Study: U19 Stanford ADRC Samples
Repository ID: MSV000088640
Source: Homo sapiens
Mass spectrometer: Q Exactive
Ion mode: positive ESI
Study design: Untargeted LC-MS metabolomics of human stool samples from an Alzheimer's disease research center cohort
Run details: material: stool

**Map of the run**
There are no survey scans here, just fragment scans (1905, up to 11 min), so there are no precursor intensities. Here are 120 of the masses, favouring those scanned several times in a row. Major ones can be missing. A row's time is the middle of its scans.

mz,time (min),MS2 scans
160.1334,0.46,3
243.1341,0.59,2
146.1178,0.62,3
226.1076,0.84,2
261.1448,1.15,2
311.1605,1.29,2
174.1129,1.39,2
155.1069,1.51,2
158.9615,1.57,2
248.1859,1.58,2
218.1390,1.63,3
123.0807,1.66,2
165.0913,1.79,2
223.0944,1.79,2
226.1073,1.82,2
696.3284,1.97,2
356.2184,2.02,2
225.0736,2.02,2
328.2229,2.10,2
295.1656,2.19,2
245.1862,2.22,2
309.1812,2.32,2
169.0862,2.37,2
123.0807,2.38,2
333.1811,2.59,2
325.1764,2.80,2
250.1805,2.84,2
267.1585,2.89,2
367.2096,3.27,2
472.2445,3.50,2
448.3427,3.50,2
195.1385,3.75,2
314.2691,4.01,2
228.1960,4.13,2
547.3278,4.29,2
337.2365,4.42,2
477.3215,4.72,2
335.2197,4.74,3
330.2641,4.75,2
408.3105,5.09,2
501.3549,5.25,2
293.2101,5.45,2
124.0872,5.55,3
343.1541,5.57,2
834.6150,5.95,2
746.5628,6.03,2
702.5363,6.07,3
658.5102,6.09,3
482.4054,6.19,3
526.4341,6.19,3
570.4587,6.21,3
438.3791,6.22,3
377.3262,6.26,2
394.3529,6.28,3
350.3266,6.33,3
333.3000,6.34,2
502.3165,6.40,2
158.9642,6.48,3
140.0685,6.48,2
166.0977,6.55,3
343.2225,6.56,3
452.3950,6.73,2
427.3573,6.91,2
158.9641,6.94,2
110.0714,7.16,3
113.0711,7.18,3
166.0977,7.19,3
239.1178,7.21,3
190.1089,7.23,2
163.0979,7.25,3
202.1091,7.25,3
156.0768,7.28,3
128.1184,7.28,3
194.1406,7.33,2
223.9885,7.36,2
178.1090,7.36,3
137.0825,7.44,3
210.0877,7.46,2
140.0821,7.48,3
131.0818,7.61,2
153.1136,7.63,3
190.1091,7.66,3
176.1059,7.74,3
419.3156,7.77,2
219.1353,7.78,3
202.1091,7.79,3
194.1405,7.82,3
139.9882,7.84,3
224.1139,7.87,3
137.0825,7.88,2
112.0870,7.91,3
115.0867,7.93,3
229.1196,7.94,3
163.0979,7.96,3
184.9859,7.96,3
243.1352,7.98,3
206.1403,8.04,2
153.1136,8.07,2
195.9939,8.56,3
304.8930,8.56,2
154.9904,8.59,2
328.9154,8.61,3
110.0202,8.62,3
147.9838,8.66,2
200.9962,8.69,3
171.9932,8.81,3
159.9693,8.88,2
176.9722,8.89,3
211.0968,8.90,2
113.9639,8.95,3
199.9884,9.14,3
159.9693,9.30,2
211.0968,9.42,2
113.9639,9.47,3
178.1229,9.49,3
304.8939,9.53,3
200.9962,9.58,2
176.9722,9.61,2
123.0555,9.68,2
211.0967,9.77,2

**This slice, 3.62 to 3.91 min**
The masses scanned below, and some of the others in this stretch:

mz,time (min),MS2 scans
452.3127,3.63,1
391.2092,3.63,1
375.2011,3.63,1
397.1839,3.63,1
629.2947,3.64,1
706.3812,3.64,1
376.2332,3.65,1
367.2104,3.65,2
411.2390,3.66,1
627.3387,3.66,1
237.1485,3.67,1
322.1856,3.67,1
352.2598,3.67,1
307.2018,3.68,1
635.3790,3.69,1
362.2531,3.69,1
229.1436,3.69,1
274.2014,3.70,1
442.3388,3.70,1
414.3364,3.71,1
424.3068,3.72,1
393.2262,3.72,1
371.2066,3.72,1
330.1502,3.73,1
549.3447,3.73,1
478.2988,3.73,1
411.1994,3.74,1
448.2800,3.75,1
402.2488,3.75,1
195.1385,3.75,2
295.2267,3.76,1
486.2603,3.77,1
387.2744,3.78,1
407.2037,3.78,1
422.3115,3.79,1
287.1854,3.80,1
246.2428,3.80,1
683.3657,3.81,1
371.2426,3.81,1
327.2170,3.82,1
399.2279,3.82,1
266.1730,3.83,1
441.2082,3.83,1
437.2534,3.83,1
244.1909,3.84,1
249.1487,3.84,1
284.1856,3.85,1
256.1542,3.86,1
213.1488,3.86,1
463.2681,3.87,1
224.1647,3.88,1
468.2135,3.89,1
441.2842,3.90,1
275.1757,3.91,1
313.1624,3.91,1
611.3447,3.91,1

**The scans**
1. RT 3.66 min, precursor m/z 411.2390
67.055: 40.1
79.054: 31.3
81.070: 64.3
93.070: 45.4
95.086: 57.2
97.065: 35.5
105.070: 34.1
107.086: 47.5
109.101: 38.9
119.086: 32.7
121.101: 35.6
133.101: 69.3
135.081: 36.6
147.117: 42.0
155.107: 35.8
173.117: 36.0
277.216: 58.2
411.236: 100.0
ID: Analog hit: 5-[5-(acetyloxymethyl)-1,2,4a-trimethyl-7-oxo-3,4,8,8a-tetrahydro-2H-naphthalen-1-yl]-3-methylpentanoic acid | CC(=O)OCC1=CC(=O)CC2C1(C)CCC(C)C2(C)CCC(C)CC(=O)O | [M+H]+ | delta +31.9898 | +O2. Likely C22H34O7, observed as [M+H]+. The scaffold is a hypothesis.
Peak formulas, by exact mass: 411.236 C22H35O7+ (precursor) | 155.107 C9H15O2+ | 147.117 C11H15+ | 135.081 C9H11O+ | 133.101 C10H13+ | 121.101 C9H13+ | 119.086 C9H11+ | 109.101 C8H13+ | 107.086 C8H11+ | 105.070 C8H9+ | 97.065 C6H9O+ | 95.086 C7H11+ | 93.070 C7H9+ | 81.070 C6H9+ | 79.054 C6H7+ | 67.055 C5H7+

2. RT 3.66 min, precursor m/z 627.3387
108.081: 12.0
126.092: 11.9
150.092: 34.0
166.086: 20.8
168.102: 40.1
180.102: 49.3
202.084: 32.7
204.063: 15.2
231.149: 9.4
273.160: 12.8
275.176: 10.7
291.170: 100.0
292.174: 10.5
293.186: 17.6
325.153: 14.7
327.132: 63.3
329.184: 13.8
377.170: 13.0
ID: Likely formula C33H46N4O8 ([M+H]+, ion C33H47N4O8+). Likely class: Tetrapyrroles and derivatives.
Peak formulas, by exact mass: 377.170 C19H25N2O6+ | 325.153 C16H23NO6+• | 293.186 C16H25N2O3+ | 291.170 C16H23N2O3+ | 275.176 C16H23N2O2+ | 273.160 C16H21N2O2+ | 231.149 C14H19N2O+ | 180.102 C10H14NO2+ | 168.102 C9H14NO2+ | 166.086 C9H12NO2+ | 150.092 C9H12NO+ | 126.092 C7H12NO+ | 108.081 C7H10N+

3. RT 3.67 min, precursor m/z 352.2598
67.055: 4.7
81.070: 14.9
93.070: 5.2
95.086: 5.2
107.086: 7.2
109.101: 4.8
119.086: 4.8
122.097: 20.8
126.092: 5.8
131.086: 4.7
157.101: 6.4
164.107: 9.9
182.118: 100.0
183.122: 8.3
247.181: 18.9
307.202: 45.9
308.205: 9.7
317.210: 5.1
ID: Best ion formula, uncertain: C19H34N3O3+.
Peak formulas, by exact mass: 307.202 C17H27N2O3+ (C2H7N lost) | 247.181 C15H23N2O+ | 182.118 C10H16NO2+ | 164.107 C10H14NO+ | 157.101 C12H13+ | 131.086 C10H11+ | 126.092 C7H12NO+ | 122.097 C8H12N+ | 119.086 C9H11+ | 109.101 C8H13+ | 107.086 C8H11+ | 95.086 C7H11+ | 93.070 C7H9+ | 81.070 C6H9+ | 67.055 C5H7+

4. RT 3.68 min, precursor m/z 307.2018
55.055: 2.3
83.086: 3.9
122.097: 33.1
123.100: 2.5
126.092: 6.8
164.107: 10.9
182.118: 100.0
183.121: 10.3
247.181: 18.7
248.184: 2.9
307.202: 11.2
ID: Best ion formula, uncertain: C17H27N2O3+.
Peak formulas, by exact mass: 307.202 C17H27N2O3+ (precursor) | 247.181 C15H23N2O+ (C2H4O2 lost) | 182.118 C10H16NO2+ | 164.107 C10H14NO+ | 126.092 C7H12NO+ | 122.097 C8H12N+

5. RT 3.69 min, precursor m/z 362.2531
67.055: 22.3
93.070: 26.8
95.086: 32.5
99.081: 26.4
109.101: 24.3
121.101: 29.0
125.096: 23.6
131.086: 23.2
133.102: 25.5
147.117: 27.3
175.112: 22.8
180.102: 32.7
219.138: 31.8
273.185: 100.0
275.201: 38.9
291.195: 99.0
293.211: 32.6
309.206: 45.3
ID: Ion formula C18H36NO6+; adduct and structure open.
Peak formulas, by exact mass: 309.206 C18H29O4+ (2 H2O + NH3 lost) | 291.195 C18H27O3+ | 273.185 C18H25O2+ | 180.102 C10H14NO2+ | 175.112 C12H15O+ | 147.117 C11H15+ | 133.102 C10H13+ | 131.086 C10H11+ | 125.096 C8H13O+ | 121.101 C9H13+ | 109.101 C8H13+ | 99.081 C6H11O+ | 95.086 C7H11+ | 93.070 C7H9+ | 67.055 C5H7+

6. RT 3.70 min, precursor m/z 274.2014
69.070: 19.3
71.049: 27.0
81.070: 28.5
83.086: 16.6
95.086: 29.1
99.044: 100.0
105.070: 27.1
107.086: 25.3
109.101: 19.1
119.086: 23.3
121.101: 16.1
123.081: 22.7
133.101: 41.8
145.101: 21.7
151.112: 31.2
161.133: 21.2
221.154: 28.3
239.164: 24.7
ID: Likely formula C14H24O4 ([M+NH4]+, ion C14H28NO4+).
Peak formulas, by exact mass: 239.164 C14H23O3+ (H2O + NH3 lost) | 221.154 C14H21O2+ (2 H2O + NH3 lost) | 161.133 C12H17+ | 145.101 C11H13+ | 133.101 C10H13+ | 123.081 C8H11O+ | 121.101 C9H13+ | 119.086 C9H11+ | 109.101 C8H13+ | 107.086 C8H11+ | 105.070 C8H9+ | 99.044 C5H7O2+ | 95.086 C7H11+ | 83.086 C6H11+ | 81.070 C6H9+ | 71.049 C4H7O+ | 69.070 C5H9+

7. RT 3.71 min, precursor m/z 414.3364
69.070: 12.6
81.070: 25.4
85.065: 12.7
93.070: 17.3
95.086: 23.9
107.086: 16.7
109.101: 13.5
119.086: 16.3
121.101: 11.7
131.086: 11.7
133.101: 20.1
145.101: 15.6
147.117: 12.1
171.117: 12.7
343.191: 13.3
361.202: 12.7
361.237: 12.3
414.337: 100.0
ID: Best ion formula, uncertain: C27H44NO2+.
Peak formulas, by exact mass: 414.337 C27H44NO2+ (precursor) | 171.117 C13H15+ | 147.117 C11H15+ | 145.101 C11H13+ | 133.101 C10H13+ | 131.086 C10H11+ | 121.101 C9H13+ | 119.086 C9H11+ | 109.101 C8H13+ | 107.086 C8H11+ | 95.086 C7H11+ | 93.070 C7H9+ | 85.065 C5H9O+ | 81.070 C6H9+ | 69.070 C5H9+
Possible structures for C27H43NO2 [M+H]+ (probability): Solasodine, CC1CCC2(NC1)OC1CC3C4CC=C5CC(O)CCC5(C)C4CCC3(C)C1C2C (0.10) | other (0.90)

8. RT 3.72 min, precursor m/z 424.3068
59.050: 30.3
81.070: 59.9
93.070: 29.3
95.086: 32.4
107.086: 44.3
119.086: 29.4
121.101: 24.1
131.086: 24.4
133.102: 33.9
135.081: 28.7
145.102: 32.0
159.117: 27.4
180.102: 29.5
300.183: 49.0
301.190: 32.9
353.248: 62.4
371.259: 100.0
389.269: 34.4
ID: Ion formula C24H42NO5+; adduct and structure open.
Peak formulas, by exact mass: 389.269 C24H37O4+ (H2O + NH3 lost) | 371.259 C24H35O3+ (2 H2O + NH3 lost) | 353.248 C24H33O2+ | 180.102 C10H14NO2+ | 159.117 C12H15+ | 145.102 C11H13+ | 135.081 C9H11O+ | 133.102 C10H13+ | 131.086 C10H11+ | 121.101 C9H13+ | 119.086 C9H11+ | 107.086 C8H11+ | 95.086 C7H11+ | 93.070 C7H9+ | 81.070 C6H9+ | 59.050 C3H7O+

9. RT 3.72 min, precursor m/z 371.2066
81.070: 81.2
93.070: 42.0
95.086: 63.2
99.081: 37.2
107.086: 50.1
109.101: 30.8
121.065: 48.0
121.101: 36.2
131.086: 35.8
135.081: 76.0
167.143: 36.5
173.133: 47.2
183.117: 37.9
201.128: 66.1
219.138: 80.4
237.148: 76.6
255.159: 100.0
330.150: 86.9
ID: Best ion formula, uncertain: C19H31O7+. This ion alone may not settle the call.
Peak formulas, by exact mass: 255.159 C14H23O4+ | 237.148 C14H21O3+ | 219.138 C14H19O2+ | 201.128 C14H17O+ | 183.117 C14H15+ | 173.133 C13H17+ | 167.143 C11H19O+ | 135.081 C9H11O+ | 131.086 C10H11+ | 121.101 C9H13+ | 121.065 C8H9O+ | 109.101 C8H13+ | 107.086 C8H11+ | 99.081 C6H11O+ | 95.086 C7H11+ | 93.070 C7H9+ | 81.070 C6H9+

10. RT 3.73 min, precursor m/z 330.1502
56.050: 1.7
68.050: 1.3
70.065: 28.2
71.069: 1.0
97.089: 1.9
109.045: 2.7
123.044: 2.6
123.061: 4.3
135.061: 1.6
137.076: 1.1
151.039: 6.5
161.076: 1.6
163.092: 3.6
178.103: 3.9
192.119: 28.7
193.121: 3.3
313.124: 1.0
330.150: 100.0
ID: C19H20FNO3, seen as [M+H]+. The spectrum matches Paroxetine, c1(F)ccc(C2CCNCC2COc2ccc3c(c2)OCO3)cc1 (MSI level 2). Compound class: Organoheterocyclic compounds > Piperidines.
Peak formulas, by exact mass: 330.150 C19H21FNO3+ (precursor) | 313.124 C19H18FO3+ (NH3 lost) | 192.119 C12H15FN+ (*CC1CNCCC1c1ccc(F)cc1) | 178.103 C11H13FN+ (*C1CNCCC1c1ccc(F)cc1) | 163.092 C11H12F+ | 161.076 C11H10F+ | 151.039 C8H7O3+ (*COc1ccc2c(c1)OCO2) | 137.076 C9H10F+ | 135.061 C9H8F+ | 123.061 C8H8F+ | 123.044 C7H7O2+ (*c1ccc2c(c1)OCO2) | 109.045 C7H6F+ fluorobenzyl | 70.065 C4H8N+ | 68.050 C4H6N+ | 56.050 C3H6N+

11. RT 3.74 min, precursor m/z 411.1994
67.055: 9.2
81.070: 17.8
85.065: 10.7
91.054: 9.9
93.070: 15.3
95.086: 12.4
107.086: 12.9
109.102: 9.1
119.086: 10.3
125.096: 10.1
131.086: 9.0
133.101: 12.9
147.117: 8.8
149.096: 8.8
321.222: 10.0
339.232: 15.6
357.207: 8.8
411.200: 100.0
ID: Best ion formula, uncertain: C19H32NaO8+. A better scan would help confirm this.
Peak formulas, by exact mass: 411.200 C19H32NaO8+ (precursor) | 149.096 C10H13O+ | 147.117 C11H15+ | 133.101 C10H13+ | 131.086 C10H11+ | 125.096 C8H13O+ | 119.086 C9H11+ | 109.102 C8H13+ | 107.086 C8H11+ | 95.086 C7H11+ | 93.070 C7H9+ | 91.054 C7H7+ | 85.065 C5H9O+ | 81.070 C6H9+ | 67.055 C5H7+

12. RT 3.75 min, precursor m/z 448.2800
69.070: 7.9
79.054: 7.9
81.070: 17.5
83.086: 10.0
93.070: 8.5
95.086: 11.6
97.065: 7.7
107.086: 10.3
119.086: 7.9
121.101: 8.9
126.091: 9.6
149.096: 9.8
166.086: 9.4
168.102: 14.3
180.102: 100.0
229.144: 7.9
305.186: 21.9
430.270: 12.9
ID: Best ion formula, uncertain: C24H38N3O5+. A better scan would help confirm this.
Peak formulas, by exact mass: 430.270 C24H36N3O4+ (H2O lost) | 305.186 C17H25N2O3+ | 229.144 C12H21O4+ | 180.102 C10H14NO2+ | 168.102 C9H14NO2+ | 166.086 C9H12NO2+ | 149.096 C10H13O+ | 126.091 C7H12NO+ | 121.101 C9H13+ | 119.086 C9H11+ | 107.086 C8H11+ | 97.065 C6H9O+ | 95.086 C7H11+ | 93.070 C7H9+ | 83.086 C6H11+ | 81.070 C6H9+ | 79.054 C6H7+ | 69.070 C5H9+

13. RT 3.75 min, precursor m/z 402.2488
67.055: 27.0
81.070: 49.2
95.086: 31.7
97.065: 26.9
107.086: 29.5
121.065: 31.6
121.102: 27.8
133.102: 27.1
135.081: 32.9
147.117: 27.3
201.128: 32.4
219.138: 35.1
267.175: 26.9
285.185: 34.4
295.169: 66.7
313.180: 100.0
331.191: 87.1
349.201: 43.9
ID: Likely formula C20H32O7 ([M+NH4]+, ion C20H36NO7+).
Peak formulas, by exact mass: 349.201 C20H29O5+ (2 H2O + NH3 lost) | 331.191 C20H27O4+ | 313.180 C20H25O3+ | 285.185 C19H25O2+ | 267.175 C19H23O+ | 219.138 C14H19O2+ | 201.128 C14H17O+ | 147.117 C11H15+ | 135.081 C9H11O+ | 133.102 C10H13+ | 121.102 C9H13+ | 121.065 C8H9O+ | 107.086 C8H11+ | 97.065 C6H9O+ | 95.086 C7H11+ | 81.070 C6H9+ | 67.055 C5H7+

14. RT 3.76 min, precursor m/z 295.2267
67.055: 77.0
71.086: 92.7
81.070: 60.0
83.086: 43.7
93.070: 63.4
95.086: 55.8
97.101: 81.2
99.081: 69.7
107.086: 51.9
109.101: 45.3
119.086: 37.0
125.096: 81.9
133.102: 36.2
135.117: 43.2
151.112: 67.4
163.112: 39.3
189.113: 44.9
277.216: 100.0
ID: Ion formula C18H31O3+; adduct and structure open.
Peak formulas, by exact mass: 277.216 C18H29O2+ (H2O lost) | 163.112 C11H15O+ | 151.112 C10H15O+ | 135.117 C10H15+ | 133.102 C10H13+ | 125.096 C8H13O+ | 119.086 C9H11+ | 109.101 C8H13+ | 107.086 C8H11+ | 99.081 C6H11O+ | 97.101 C7H13+ | 95.086 C7H11+ | 93.070 C7H9+ | 83.086 C6H11+ | 81.070 C6H9+ | 71.086 C5H11+ | 67.055 C5H7+

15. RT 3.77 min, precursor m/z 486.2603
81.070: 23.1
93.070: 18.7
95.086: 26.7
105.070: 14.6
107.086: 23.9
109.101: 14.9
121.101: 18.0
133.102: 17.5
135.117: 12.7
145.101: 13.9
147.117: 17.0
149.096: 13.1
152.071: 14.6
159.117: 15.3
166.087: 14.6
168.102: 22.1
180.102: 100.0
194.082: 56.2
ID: Likely formula C26H35N3O6 ([M+H]+, ion C26H36N3O6+). A better scan would help confirm this.
Peak formulas, by exact mass: 194.082 C10H12NO3+ | 180.102 C10H14NO2+ | 168.102 C9H14NO2+ | 166.087 C9H12NO2+ | 159.117 C12H15+ | 152.071 C8H10NO2+ | 149.096 C10H13O+ | 147.117 C11H15+ | 145.101 C11H13+ | 135.117 C10H15+ | 133.102 C10H13+ | 121.101 C9H13+ | 109.101 C8H13+ | 107.086 C8H11+ | 105.070 C8H9+ | 95.086 C7H11+ | 93.070 C7H9+ | 81.070 C6H9+

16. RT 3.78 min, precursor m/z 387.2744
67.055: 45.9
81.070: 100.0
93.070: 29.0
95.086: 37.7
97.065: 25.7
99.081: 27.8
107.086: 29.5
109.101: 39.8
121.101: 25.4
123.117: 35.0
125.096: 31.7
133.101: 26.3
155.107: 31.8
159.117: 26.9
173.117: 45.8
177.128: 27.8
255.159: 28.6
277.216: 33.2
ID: Likely formula C21H38O6 ([M+H]+, ion C21H39O6+).
Peak formulas, by exact mass: 277.216 C18H29O2+ | 255.159 C14H23O4+ | 177.128 C12H17O+ | 173.117 C9H17O3+ | 159.117 C12H15+ | 155.107 C9H15O2+ | 133.101 C10H13+ | 125.096 C8H13O+ | 123.117 C9H15+ | 121.101 C9H13+ | 109.101 C8H13+ | 107.086 C8H11+ | 99.081 C6H11O+ | 97.065 C6H9O+ | 95.086 C7H11+ | 93.070 C7H9+ | 81.070 C6H9+ | 67.055 C5H7+

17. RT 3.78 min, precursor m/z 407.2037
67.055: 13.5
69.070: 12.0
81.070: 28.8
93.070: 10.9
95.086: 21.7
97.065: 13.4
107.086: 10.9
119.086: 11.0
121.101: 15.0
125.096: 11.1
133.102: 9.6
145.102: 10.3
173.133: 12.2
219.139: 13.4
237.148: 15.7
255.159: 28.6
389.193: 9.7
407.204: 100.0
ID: Appears at about the same time as scan 13, and the two masses fit one molecule, C20H32O7, as [M+NH4]+ there and [M+Na]+ here. The ion is then C20H32NaO7+.
Peak formulas, by exact mass: 407.204 C20H32NaO7+ (precursor) | 389.193 C20H30NaO6+ (H2O lost) | 255.159 C14H23O4+ | 237.148 C14H21O3+ | 219.139 C14H19O2+ | 173.133 C13H17+ | 145.102 C11H13+ | 133.102 C10H13+ | 125.096 C8H13O+ | 121.101 C9H13+ | 119.086 C9H11+ | 107.086 C8H11+ | 97.065 C6H9O+ | 95.086 C7H11+ | 93.070 C7H9+ | 81.070 C6H9+ | 69.070 C5H9+ | 67.055 C5H7+

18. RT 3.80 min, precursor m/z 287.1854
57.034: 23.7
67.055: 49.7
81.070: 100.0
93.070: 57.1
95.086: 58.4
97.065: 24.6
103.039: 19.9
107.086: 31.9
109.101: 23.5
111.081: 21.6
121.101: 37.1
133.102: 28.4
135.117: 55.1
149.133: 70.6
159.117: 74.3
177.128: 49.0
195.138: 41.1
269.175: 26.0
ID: Ion formula C15H27O5+; adduct and structure open.
Peak formulas, by exact mass: 269.175 C15H25O4+ (H2O lost) | 195.138 C12H19O2+ (C3H8O3 lost) | 177.128 C12H17O+ | 159.117 C12H15+ | 149.133 C11H17+ | 135.117 C10H15+ | 133.102 C10H13+ | 121.101 C9H13+ | 111.081 C7H11O+ | 109.101 C8H13+ | 107.086 C8H11+ | 103.039 C4H7O3+ | 97.065 C6H9O+ | 95.086 C7H11+ | 93.070 C7H9+ | 81.070 C6H9+ | 67.055 C5H7+ | 57.034 C3H5O+

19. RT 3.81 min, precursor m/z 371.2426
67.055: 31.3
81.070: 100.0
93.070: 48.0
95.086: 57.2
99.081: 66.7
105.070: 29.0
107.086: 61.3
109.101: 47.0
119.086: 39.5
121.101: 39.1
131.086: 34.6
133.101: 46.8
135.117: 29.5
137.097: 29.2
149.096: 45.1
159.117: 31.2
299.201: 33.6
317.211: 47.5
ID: Likely formula C20H34O6 ([M+H]+, ion C20H35O6+).
Peak formulas, by exact mass: 317.211 C20H29O3+ (3 H2O lost) | 299.201 C20H27O2+ | 159.117 C12H15+ | 149.096 C10H13O+ | 137.097 C9H13O+ | 135.117 C10H15+ | 133.101 C10H13+ | 131.086 C10H11+ | 121.101 C9H13+ | 119.086 C9H11+ | 109.101 C8H13+ | 107.086 C8H11+ | 105.070 C8H9+ | 99.081 C6H11O+ | 95.086 C7H11+ | 93.070 C7H9+ | 81.070 C6H9+ | 67.055 C5H7+

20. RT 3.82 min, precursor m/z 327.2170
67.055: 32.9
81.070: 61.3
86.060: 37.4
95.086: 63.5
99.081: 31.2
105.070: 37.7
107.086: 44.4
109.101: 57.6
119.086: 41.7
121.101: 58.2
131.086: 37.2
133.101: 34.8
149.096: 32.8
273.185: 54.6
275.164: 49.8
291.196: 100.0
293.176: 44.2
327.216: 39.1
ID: Ion formula C18H31O5+; adduct and structure open.
Peak formulas, by exact mass: 327.216 C18H31O5+ (precursor) | 293.176 C17H25O4+ | 291.196 C18H27O3+ (2 H2O lost) | 275.164 C17H23O3+ | 273.185 C18H25O2+ (3 H2O lost) | 149.096 C10H13O+ | 133.101 C10H13+ | 131.086 C10H11+ | 121.101 C9H13+ | 119.086 C9H11+ | 109.101 C8H13+ | 107.086 C8H11+ | 105.070 C8H9+ | 99.081 C6H11O+ | 95.086 C7H11+ | 81.070 C6H9+ | 67.055 C5H7+

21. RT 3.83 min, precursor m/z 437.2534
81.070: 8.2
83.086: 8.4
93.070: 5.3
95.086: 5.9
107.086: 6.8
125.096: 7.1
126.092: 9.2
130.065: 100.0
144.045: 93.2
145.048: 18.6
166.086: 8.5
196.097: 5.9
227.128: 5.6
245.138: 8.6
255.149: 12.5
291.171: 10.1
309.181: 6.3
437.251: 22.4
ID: Fragments with one fitting formula: 130.065 C9H8N+, 126.092 C7H12NO+, 125.096 C8H13O+, 107.086 C8H11+, 95.086 C7H11+, 93.070 C7H9+, 83.086 C6H11+, 81.070 C6H9+. Commonly read as 130.065 (indole methylene), though other structures fit.

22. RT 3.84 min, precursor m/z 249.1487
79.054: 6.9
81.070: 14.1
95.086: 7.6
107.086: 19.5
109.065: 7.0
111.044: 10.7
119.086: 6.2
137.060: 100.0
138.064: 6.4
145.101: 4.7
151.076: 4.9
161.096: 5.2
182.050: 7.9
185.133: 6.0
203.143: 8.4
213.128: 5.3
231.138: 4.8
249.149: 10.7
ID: Ion formula C15H21O3+; adduct and structure open.
Peak formulas, by exact mass: 249.149 C15H21O3+ (precursor) | 231.138 C15H19O2+ (H2O lost) | 213.128 C15H17O+ (2 H2O lost) | 203.143 C14H19O+ (CH2O2 lost) | 185.133 C14H17+ (CH2O2 + H2O lost) | 161.096 C11H13O+ (C4H8O2 lost) | 151.076 C9H11O2+ (C6H10O lost) | 145.101 C11H13+ | 137.060 C8H9O2+ | 119.086 C9H11+ | 111.044 C6H7O2+ | 109.065 C7H9O+ | 107.086 C8H11+ | 95.086 C7H11+ | 81.070 C6H9+ | 79.054 C6H7+

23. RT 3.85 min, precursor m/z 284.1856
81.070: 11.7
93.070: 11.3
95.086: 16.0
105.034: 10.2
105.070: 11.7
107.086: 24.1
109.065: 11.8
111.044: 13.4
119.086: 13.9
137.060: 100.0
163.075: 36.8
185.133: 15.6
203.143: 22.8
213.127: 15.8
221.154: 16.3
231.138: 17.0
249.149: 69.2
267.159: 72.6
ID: Likely formula C15H22O4 ([M+NH4]+, ion C15H26NO4+).
Peak formulas, by exact mass: 267.159 C15H23O4+ (NH3 lost) | 249.149 C15H21O3+ (H2O + NH3 lost) | 231.138 C15H19O2+ (2 H2O + NH3 lost) | 221.154 C14H21O2+ (CH5NO2 lost) | 213.127 C15H17O+ | 203.143 C14H19O+ | 185.133 C14H17+ | 137.060 C8H9O2+ | 119.086 C9H11+ | 111.044 C6H7O2+ | 109.065 C7H9O+ | 107.086 C8H11+ | 105.070 C8H9+ | 105.034 C7H5O+ | 95.086 C7H11+ | 93.070 C7H9+ | 81.070 C6H9+

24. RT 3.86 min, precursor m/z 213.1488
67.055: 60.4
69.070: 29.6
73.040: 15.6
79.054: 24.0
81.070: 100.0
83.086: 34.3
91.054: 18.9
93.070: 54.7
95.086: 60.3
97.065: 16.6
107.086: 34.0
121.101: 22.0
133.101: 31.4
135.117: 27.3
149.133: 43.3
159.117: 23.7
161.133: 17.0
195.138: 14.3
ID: Ion formula C12H21O3+; adduct and structure open.
Peak formulas, by exact mass: 195.138 C12H19O2+ (H2O lost) | 159.117 C12H15+ (3 H2O lost) | 149.133 C11H17+ (CH2O2 + H2O lost) | 135.117 C10H15+ (C2H6O3 lost) | 133.101 C10H13+ | 121.101 C9H13+ (C3H8O3 lost) | 107.086 C8H11+ | 97.065 C6H9O+ | 95.086 C7H11+ | 93.070 C7H9+ | 91.054 C7H7+ | 83.086 C6H11+ | 81.070 C6H9+ | 79.054 C6H7+ | 69.070 C5H9+ | 67.055 C5H7+

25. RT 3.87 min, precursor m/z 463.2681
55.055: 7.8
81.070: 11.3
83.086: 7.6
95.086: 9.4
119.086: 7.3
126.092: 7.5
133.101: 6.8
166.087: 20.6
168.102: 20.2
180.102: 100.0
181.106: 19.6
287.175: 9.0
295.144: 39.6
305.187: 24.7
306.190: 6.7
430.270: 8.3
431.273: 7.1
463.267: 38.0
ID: Best ion formula, uncertain: C26H39O7+. A better scan would help confirm this. Some main peaks are unassigned, so the spectrum may be mixed.

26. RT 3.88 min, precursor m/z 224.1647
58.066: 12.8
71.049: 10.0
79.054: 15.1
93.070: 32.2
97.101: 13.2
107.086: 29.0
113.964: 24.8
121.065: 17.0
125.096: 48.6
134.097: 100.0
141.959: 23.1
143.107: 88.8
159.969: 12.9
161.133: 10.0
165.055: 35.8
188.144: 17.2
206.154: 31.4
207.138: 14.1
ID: Ion formula C13H22NO2+; adduct and structure open.
Peak formulas, by exact mass: 207.138 C13H19O2+ (NH3 lost) | 206.154 C13H20NO+ (H2O lost) | 188.144 C13H18N+ (2 H2O lost) | 161.133 C12H17+ (CH5NO2 lost) | 143.107 C8H15O2+ (C5H7N lost) | 134.097 C9H12N+ (C4H10O2 lost) | 125.096 C8H13O+ (C5H9NO lost) | 121.065 C8H9O+ | 107.086 C8H11+ | 97.101 C7H13+ | 93.070 C7H9+ | 79.054 C6H7+ | 71.049 C4H7O+ | 58.066 C3H8N+

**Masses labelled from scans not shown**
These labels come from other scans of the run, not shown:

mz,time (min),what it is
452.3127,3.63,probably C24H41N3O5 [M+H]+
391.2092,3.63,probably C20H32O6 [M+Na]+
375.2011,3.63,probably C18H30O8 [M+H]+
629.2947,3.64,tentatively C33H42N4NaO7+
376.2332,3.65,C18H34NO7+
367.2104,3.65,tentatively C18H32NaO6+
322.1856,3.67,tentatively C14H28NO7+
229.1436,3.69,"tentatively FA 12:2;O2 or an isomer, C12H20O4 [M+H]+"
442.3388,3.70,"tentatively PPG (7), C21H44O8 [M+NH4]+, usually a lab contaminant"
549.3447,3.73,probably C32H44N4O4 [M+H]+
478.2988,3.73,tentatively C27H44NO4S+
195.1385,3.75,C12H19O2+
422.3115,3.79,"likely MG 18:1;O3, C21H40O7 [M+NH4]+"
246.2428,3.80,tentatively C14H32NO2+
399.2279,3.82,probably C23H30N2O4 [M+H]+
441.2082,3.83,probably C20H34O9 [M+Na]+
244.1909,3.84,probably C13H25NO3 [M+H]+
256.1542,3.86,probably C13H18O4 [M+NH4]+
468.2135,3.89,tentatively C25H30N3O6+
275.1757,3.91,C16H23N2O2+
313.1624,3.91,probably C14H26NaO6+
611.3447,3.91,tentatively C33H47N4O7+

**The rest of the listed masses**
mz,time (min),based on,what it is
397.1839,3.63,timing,probably [M+Na]+ of the molecule that gives 375.2011 (C18H30O8)
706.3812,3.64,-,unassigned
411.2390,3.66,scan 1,probably C22H34O7 [M+H]+
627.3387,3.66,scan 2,probably C33H46N4O8 [M+H]+
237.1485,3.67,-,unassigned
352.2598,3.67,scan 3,tentatively C19H34N3O3+
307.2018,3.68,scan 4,tentatively C17H27N2O3+
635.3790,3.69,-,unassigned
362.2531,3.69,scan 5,C18H36NO6+
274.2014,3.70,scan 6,probably C14H24O4 [M+NH4]+
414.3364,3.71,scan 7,tentatively C27H44NO2+
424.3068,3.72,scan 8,C24H42NO5+
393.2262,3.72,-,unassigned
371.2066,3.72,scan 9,tentatively C19H31O7+
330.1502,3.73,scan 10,"putatively Paroxetine, C19H20FNO3 [M+H]+"
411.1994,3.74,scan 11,tentatively C19H32NaO8+
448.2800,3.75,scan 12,tentatively C24H38N3O5+
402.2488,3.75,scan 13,probably C20H32O7 [M+NH4]+
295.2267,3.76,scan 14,C18H31O3+
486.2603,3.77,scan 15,probably C26H35N3O6 [M+H]+
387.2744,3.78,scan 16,probably C21H38O6 [M+H]+
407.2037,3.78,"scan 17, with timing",probably [M+Na]+ of the molecule that gives 402.2488 (C20H32O7)
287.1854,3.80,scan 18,C15H27O5+
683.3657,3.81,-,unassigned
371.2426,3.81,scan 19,probably C20H34O6 [M+H]+
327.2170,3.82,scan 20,C18H31O5+
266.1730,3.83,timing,probably [M+Na]+ of the molecule that gives 244.1909 (C13H25NO3)
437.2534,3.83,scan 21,unassigned
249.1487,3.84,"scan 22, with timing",probably [M+H-H2O]+ of the molecule that gives 284.1856 (C15H22O4)
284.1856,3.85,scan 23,probably C15H22O4 [M+NH4]+
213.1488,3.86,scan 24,C12H21O3+
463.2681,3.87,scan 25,tentatively C26H39O7+ (the spectrum may be mixed)
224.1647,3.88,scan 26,C13H22NO2+
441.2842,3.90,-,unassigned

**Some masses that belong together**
- At 3.63 min, 2 masses probably come from one molecule, C18H30O8: 375.2011 [M+H]+ and 397.1839 [M+Na]+.
- At 3.75 min, 2 masses probably come from one molecule, C20H32O7: 402.2488 [M+NH4]+ and 407.2037 [M+Na]+.
- At 3.84 min, 2 masses probably come from one molecule, C13H25NO3: 244.1909 [M+H]+ and 266.1730 [M+Na]+.
- At 3.85 min, 2 masses probably come from one molecule, C15H22O4: 284.1856 [M+NH4]+ and 249.1487 [M+H-H2O]+.